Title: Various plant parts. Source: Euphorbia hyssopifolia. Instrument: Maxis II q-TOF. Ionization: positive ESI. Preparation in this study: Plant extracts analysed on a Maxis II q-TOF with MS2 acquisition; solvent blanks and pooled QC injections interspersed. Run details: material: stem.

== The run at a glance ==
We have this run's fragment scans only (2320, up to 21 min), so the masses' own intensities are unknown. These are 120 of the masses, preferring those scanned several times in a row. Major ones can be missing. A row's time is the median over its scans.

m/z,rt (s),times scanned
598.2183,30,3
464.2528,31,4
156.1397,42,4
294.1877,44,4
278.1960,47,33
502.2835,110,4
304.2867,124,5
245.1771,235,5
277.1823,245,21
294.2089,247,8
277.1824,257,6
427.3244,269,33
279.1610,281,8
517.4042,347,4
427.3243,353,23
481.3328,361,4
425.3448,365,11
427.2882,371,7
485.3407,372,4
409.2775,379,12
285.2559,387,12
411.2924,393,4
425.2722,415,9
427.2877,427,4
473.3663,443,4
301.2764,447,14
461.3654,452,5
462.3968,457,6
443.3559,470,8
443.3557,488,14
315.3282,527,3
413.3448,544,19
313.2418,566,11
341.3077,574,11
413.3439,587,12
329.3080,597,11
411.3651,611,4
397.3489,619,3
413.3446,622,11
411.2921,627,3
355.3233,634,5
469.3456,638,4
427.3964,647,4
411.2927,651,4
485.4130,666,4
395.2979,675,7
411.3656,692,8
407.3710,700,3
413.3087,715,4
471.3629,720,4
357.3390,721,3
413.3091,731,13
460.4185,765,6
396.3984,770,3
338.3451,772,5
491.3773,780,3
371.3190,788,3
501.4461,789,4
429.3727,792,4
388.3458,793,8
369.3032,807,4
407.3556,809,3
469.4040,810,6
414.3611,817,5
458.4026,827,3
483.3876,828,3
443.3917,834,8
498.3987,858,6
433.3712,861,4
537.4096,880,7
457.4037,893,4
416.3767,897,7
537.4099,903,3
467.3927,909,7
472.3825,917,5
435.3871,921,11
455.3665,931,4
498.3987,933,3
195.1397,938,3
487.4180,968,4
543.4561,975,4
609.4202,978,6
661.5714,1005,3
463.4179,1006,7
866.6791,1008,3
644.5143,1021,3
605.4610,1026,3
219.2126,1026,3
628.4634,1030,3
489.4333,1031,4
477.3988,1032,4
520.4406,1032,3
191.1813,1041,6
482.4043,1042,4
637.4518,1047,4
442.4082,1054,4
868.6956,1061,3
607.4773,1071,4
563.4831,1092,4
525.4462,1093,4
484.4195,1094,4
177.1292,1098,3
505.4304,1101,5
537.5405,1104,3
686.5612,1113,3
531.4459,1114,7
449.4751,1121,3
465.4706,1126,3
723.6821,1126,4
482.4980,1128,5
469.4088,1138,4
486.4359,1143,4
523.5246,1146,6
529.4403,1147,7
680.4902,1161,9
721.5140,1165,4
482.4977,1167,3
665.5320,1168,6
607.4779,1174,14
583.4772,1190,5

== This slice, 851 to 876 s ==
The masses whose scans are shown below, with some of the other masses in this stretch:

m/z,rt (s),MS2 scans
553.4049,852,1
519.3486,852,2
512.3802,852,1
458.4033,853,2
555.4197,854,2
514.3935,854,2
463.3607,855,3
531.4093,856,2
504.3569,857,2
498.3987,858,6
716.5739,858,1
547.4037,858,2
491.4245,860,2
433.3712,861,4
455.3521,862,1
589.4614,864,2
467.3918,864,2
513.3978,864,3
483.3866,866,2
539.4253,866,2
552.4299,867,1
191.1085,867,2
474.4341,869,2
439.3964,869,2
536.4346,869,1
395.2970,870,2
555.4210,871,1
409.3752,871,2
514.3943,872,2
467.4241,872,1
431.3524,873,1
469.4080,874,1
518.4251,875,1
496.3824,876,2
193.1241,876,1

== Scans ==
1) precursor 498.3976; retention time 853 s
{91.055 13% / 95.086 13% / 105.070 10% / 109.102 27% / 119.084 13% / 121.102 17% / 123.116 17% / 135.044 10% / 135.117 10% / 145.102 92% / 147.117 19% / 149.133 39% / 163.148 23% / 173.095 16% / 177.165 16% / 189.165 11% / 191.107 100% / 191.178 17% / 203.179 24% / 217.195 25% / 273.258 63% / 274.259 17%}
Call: Likely formula C32H48O3 ([M+NH4]+, ion C32H52NO3+). (p = 0.90). Likely class: Prenol lipids.
Peak assignments: 91.055: C7H7+; 95.086: C7H11+; 105.070: C8H9+; 109.102: C8H13+; 135.044: C8H7O2+; 145.102: C11H13+; 191.107: C12H15O2+; 217.195: C16H25+; 273.258: C20H33+

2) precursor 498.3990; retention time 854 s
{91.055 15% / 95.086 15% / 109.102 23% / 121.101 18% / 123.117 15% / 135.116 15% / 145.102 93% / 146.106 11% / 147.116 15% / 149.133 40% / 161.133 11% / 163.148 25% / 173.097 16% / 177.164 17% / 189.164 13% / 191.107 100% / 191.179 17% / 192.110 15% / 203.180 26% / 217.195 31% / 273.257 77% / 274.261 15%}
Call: Likely formula C32H48O3 ([M+NH4]+, ion C32H52NO3+). (p = 0.90). Likely class: Prenol lipids.
Peak assignments: 91.055: C7H7+; 95.086: C7H11+; 109.102: C8H13+; 145.102: C11H13+; 161.133: C12H17+; 173.097: C12H13O+; 177.164: C13H21+; 189.164: C14H21+; 191.107: C12H15O2+; 191.179: C14H23+; 217.195: C16H25+; 273.257: C20H33+

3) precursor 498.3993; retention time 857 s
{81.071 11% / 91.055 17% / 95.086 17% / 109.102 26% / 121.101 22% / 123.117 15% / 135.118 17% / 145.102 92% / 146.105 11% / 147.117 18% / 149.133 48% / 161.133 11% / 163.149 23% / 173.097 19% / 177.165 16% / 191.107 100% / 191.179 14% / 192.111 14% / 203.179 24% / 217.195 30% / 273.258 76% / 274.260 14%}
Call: Likely formula C32H48O3 ([M+NH4]+, ion C32H52NO3+). (p = 0.90). Likely class: Prenol lipids.
Peak assignments: 81.071: C6H9+; 95.086: C7H11+; 109.102: C8H13+; 145.102: C11H13+; 161.133: C12H17+; 173.097: C12H13O+; 177.165: C13H21+; 191.107: C12H15O2+; 191.179: C14H23+; 217.195: C16H25+; 273.258: C20H33+

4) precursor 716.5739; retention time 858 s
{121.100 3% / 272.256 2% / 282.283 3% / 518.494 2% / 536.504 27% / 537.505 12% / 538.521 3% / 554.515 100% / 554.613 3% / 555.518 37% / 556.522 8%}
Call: [M+H-H2O]+ of HexCer 34:0;O4, C40H79NO10. (p = 0.97).
Peak assignments: 536.504: C34H66NO3+; 554.515: C34H68NO4+

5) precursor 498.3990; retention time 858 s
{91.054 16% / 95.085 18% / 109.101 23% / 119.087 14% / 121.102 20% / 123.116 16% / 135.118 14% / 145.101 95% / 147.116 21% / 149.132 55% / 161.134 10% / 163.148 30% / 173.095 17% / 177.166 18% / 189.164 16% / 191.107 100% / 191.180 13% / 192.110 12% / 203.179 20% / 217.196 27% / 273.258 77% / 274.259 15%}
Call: Likely formula C32H48O3 ([M+NH4]+, ion C32H52NO3+). (p = 0.90). Likely class: Prenol lipids.
Peak assignments: 91.054: C7H7+; 95.085: C7H11+; 109.101: C8H13+; 145.101: C11H13+; 189.164: C14H21+; 191.107: C12H15O2+; 191.180: C14H23+; 217.196: C16H25+; 273.258: C20H33+

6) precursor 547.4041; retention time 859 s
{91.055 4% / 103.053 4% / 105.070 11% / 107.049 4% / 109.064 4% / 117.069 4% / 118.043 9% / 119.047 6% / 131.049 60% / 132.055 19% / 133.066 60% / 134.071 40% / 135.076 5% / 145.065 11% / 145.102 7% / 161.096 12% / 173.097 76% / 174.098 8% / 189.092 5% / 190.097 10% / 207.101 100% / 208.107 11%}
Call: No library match. No formula scored well. By mass alone: 145.102 C11H13+, 134.071 C7H8N3+, 105.070 C8H9+.

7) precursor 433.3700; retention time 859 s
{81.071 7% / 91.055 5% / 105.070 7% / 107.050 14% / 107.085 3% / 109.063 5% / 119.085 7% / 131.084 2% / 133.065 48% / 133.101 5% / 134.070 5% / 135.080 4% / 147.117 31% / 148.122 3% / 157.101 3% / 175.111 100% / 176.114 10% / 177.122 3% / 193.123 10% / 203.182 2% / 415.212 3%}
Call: Likely formula C28H48O3 ([M+H]+, ion C28H49O3+). A better scan would help confirm this. (p = 0.76).
Peak assignments: 81.071: C6H9+; 105.070: C8H9+; 107.050: C7H7O+; 119.085: C9H11+; 133.065: C9H9O+; 133.101: C10H13+; 135.080: C9H11O+; 175.111: C12H15O+; 193.123: C12H17O2+

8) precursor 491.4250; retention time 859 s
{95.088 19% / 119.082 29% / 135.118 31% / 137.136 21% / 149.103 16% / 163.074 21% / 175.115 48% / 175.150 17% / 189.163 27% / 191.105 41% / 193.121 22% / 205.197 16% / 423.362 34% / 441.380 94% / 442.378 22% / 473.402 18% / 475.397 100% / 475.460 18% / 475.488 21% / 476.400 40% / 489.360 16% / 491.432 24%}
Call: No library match. No formula scored well.

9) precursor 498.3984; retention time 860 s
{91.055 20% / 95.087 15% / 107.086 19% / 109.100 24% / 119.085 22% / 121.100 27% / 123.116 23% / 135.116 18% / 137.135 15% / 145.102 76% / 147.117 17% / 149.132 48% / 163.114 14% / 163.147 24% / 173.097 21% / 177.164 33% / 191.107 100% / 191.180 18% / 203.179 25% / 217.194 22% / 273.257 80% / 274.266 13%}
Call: Likely formula C32H48O3 ([M+NH4]+, ion C32H52NO3+). (p = 0.90). Likely class: Prenol lipids.
Peak assignments: 91.055: C7H7+; 107.086: C8H11+; 109.100: C8H13+; 119.085: C9H11+; 177.164: C13H21+; 191.107: C12H15O2+; 191.180: C14H23+; 217.194: C16H25+; 273.257: C20H33+; 274.266: C20H34+•

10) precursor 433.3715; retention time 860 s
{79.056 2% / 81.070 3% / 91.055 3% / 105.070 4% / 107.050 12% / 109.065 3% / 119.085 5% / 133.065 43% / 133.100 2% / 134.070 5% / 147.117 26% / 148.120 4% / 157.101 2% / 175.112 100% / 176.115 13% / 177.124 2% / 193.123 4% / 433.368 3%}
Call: Likely formula C28H48O3 ([M+H]+, ion C28H49O3+). (p = 0.83). Likely class: Steroids and steroid derivatives. A better scan would help confirm this.
Peak assignments: 105.070: C8H9+; 107.050: C7H7O+; 119.085: C9H11+; 133.065: C9H9O+; 175.112: C12H15O+; 433.368: precursor

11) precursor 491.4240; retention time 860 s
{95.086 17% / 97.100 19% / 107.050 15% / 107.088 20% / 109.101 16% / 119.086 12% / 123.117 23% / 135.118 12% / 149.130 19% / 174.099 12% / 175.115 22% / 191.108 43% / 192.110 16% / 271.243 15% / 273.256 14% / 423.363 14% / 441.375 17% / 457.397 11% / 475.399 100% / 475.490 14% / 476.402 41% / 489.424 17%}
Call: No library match. No formula scored well. By mass alone: 119.086 C9H11+, 109.101 C8H13+, 97.100 C7H13+, 95.086 C7H11+.

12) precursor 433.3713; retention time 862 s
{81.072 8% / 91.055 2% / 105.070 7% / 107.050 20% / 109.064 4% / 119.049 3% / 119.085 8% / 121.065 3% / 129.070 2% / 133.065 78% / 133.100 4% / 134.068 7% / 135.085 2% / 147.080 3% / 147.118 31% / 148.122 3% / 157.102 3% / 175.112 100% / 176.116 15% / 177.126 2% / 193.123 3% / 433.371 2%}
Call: Likely formula C28H48O3 ([M+H]+, ion C28H49O3+). A better scan would help confirm this. (p = 0.81).
Peak assignments: 105.070: C8H9+; 107.050: C7H7O+; 119.085: C9H11+; 133.065: C9H9O+; 133.100: C10H13+; 175.112: C12H15O+; 433.371: precursor

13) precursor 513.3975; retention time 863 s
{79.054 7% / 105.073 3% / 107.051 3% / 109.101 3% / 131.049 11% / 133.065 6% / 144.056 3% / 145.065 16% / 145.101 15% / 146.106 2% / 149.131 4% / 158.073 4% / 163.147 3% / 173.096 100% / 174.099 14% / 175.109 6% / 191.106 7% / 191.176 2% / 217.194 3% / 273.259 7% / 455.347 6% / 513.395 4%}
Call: Best ion formula, uncertain: C33H53O4+. (p = 0.65).
Peak assignments: 79.054: C6H7+; 131.049: C9H7O+; 133.065: C9H9O+; 145.065: C10H9O+; 145.101: C11H13+; 173.096: C12H13O+; 191.106: C12H15O2+; 273.259: C20H33+; 513.395: precursor

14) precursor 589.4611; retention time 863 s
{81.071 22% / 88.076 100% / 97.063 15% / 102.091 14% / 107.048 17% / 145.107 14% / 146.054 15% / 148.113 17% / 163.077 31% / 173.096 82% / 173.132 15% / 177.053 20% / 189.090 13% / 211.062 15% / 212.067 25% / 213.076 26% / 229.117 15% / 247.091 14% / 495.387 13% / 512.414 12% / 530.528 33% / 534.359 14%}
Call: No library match. No formula scored well. By mass alone: 173.132 C13H17+, 88.076 C4H10NO+.

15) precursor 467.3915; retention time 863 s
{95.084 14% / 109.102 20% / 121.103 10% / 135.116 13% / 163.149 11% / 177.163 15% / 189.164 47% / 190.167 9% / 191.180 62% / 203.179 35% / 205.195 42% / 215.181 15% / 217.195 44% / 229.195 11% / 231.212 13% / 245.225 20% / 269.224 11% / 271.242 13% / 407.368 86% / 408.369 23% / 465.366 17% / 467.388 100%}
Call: Best ion formula, uncertain: C32H51O2+. This ion alone may not settle the call. (p = 0.83).
Peak assignments: 189.164: C14H21+; 205.195: C15H25+; 217.195: C16H25+; 229.195: C17H25+; 271.242: C20H31+; 407.368: C30H47+ (loss of C2H4O2); 467.388: precursor

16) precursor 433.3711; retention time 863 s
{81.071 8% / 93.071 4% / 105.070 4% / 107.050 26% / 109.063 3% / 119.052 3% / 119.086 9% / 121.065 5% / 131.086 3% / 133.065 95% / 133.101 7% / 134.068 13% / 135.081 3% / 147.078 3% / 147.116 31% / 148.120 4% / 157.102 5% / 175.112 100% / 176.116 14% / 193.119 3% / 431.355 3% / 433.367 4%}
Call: Likely formula C28H48O3 ([M+H]+, ion C28H49O3+). A better scan would help confirm this. (p = 0.82).
Peak assignments: 105.070: C8H9+; 107.050: C7H7O+; 119.086: C9H11+; 121.065: C8H9O+; 133.065: C9H9O+; 133.101: C10H13+; 157.102: C12H13+; 175.112: C12H15O+; 433.367: precursor

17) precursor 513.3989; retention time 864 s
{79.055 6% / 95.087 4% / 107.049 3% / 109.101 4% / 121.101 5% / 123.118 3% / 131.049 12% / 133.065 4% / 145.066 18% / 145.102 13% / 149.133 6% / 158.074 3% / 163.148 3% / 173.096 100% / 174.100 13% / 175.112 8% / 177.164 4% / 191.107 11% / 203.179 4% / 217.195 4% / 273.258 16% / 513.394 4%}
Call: Best ion formula, uncertain: C33H53O4+. (p = 0.65).
Peak assignments: 79.055: C6H7+; 131.049: C9H7O+; 133.065: C9H9O+; 145.066: C10H9O+; 145.102: C11H13+; 173.096: C12H13O+; 175.112: C12H15O+; 191.107: C12H15O2+; 273.258: C20H33+; 513.394: precursor

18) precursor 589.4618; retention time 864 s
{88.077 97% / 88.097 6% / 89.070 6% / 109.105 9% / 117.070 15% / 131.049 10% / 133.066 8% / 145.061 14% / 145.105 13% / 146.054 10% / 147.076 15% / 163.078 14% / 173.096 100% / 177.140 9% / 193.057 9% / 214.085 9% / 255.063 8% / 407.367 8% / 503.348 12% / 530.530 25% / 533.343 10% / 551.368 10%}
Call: Best ion formula, uncertain: C35H61N2O5+.

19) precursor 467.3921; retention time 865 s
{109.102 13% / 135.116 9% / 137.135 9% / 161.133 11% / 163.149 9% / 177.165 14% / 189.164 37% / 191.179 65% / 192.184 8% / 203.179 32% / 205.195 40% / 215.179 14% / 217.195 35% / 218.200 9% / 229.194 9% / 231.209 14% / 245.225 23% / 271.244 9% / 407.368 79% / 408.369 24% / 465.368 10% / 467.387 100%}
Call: Ion formula C32H51O2+; adduct and structure open. (p = 1.00). Likely class: Prenol lipids.
Peak assignments: 109.102: C8H13+; 161.133: C12H17+; 189.164: C14H21+; 191.179: C14H23+; 205.195: C15H25+; 215.179: C16H23+; 217.195: C16H25+; 229.194: C17H25+; 407.368: C30H47+ (loss of C2H4O2); 467.387: precursor

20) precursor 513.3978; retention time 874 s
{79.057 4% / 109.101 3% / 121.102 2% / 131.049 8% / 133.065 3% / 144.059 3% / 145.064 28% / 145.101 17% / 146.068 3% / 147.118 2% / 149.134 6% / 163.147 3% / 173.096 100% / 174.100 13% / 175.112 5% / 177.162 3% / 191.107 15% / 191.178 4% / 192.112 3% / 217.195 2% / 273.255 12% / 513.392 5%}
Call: Best ion formula, uncertain: C33H53O4+. (p = 0.65).
Peak assignments: 131.049: C9H7O+; 145.064: C10H9O+; 145.101: C11H13+; 173.096: C12H13O+; 175.112: C12H15O+; 191.107: C12H15O2+; 513.392: precursor

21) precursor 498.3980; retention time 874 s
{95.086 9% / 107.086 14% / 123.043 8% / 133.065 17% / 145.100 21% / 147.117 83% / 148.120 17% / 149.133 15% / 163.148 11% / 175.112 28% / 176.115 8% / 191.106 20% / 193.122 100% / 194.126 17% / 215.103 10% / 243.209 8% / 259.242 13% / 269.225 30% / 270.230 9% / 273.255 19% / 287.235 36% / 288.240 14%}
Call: Best ion formula, uncertain: C32H52NO3+. (p = 0.65).
Peak assignments: 95.086: C7H11+; 107.086: C8H11+; 123.043: C7H7O2+; 133.065: C9H9O+; 145.100: C11H13+; 175.112: C12H15O+; 191.106: C12H15O2+; 193.122: C12H17O2+; 259.242: C19H31+; 269.225: C20H29+

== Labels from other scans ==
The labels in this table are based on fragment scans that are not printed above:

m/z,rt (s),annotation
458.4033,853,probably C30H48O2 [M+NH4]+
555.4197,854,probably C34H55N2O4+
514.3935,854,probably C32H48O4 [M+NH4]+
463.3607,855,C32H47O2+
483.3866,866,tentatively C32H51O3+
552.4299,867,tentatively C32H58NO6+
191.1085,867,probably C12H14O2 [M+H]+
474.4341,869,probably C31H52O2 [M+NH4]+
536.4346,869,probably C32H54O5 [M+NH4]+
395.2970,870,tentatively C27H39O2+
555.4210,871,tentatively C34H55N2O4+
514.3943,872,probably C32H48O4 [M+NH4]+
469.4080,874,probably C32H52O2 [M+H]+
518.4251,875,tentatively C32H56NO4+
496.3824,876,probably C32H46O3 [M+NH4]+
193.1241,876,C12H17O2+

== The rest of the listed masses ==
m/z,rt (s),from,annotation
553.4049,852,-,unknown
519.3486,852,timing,probably [M+Na]+ of the molecule that gives 514.3935 (C32H48O4)
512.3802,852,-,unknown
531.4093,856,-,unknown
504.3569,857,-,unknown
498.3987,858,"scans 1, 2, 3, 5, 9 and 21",probably C32H48O3 [M+NH4]+
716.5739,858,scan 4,"HexCer 34:0;O4, C40H79NO10 [M+H-H2O]+"
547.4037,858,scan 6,unknown
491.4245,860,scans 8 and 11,unknown
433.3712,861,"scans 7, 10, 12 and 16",probably C28H48O3 [M+H]+
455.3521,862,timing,probably [M+Na]+ of the molecule that gives 433.3712 (C28H48O3)
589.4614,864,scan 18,tentatively C35H61N2O5+
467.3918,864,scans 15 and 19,tentatively C32H51O2+
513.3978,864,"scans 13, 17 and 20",tentatively C33H53O4+
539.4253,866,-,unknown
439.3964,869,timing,probably [M+H-H2O]+ of the molecule that gives 474.4341 (C31H52O2)
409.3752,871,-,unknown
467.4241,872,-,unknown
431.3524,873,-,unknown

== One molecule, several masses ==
- At 854 s, 2 masses probably come from one molecule, C32H48O4: 514.3935 [M+NH4]+ and 519.3486 [M+Na]+.
- At 861 s, 2 masses probably come from one molecule, C28H48O3: 433.3712 [M+H]+ and 455.3521 [M+Na]+.
- At 869 s, 2 masses probably come from one molecule, C31H52O2: 474.4341 [M+NH4]+ and 439.3964 [M+H-H2O]+.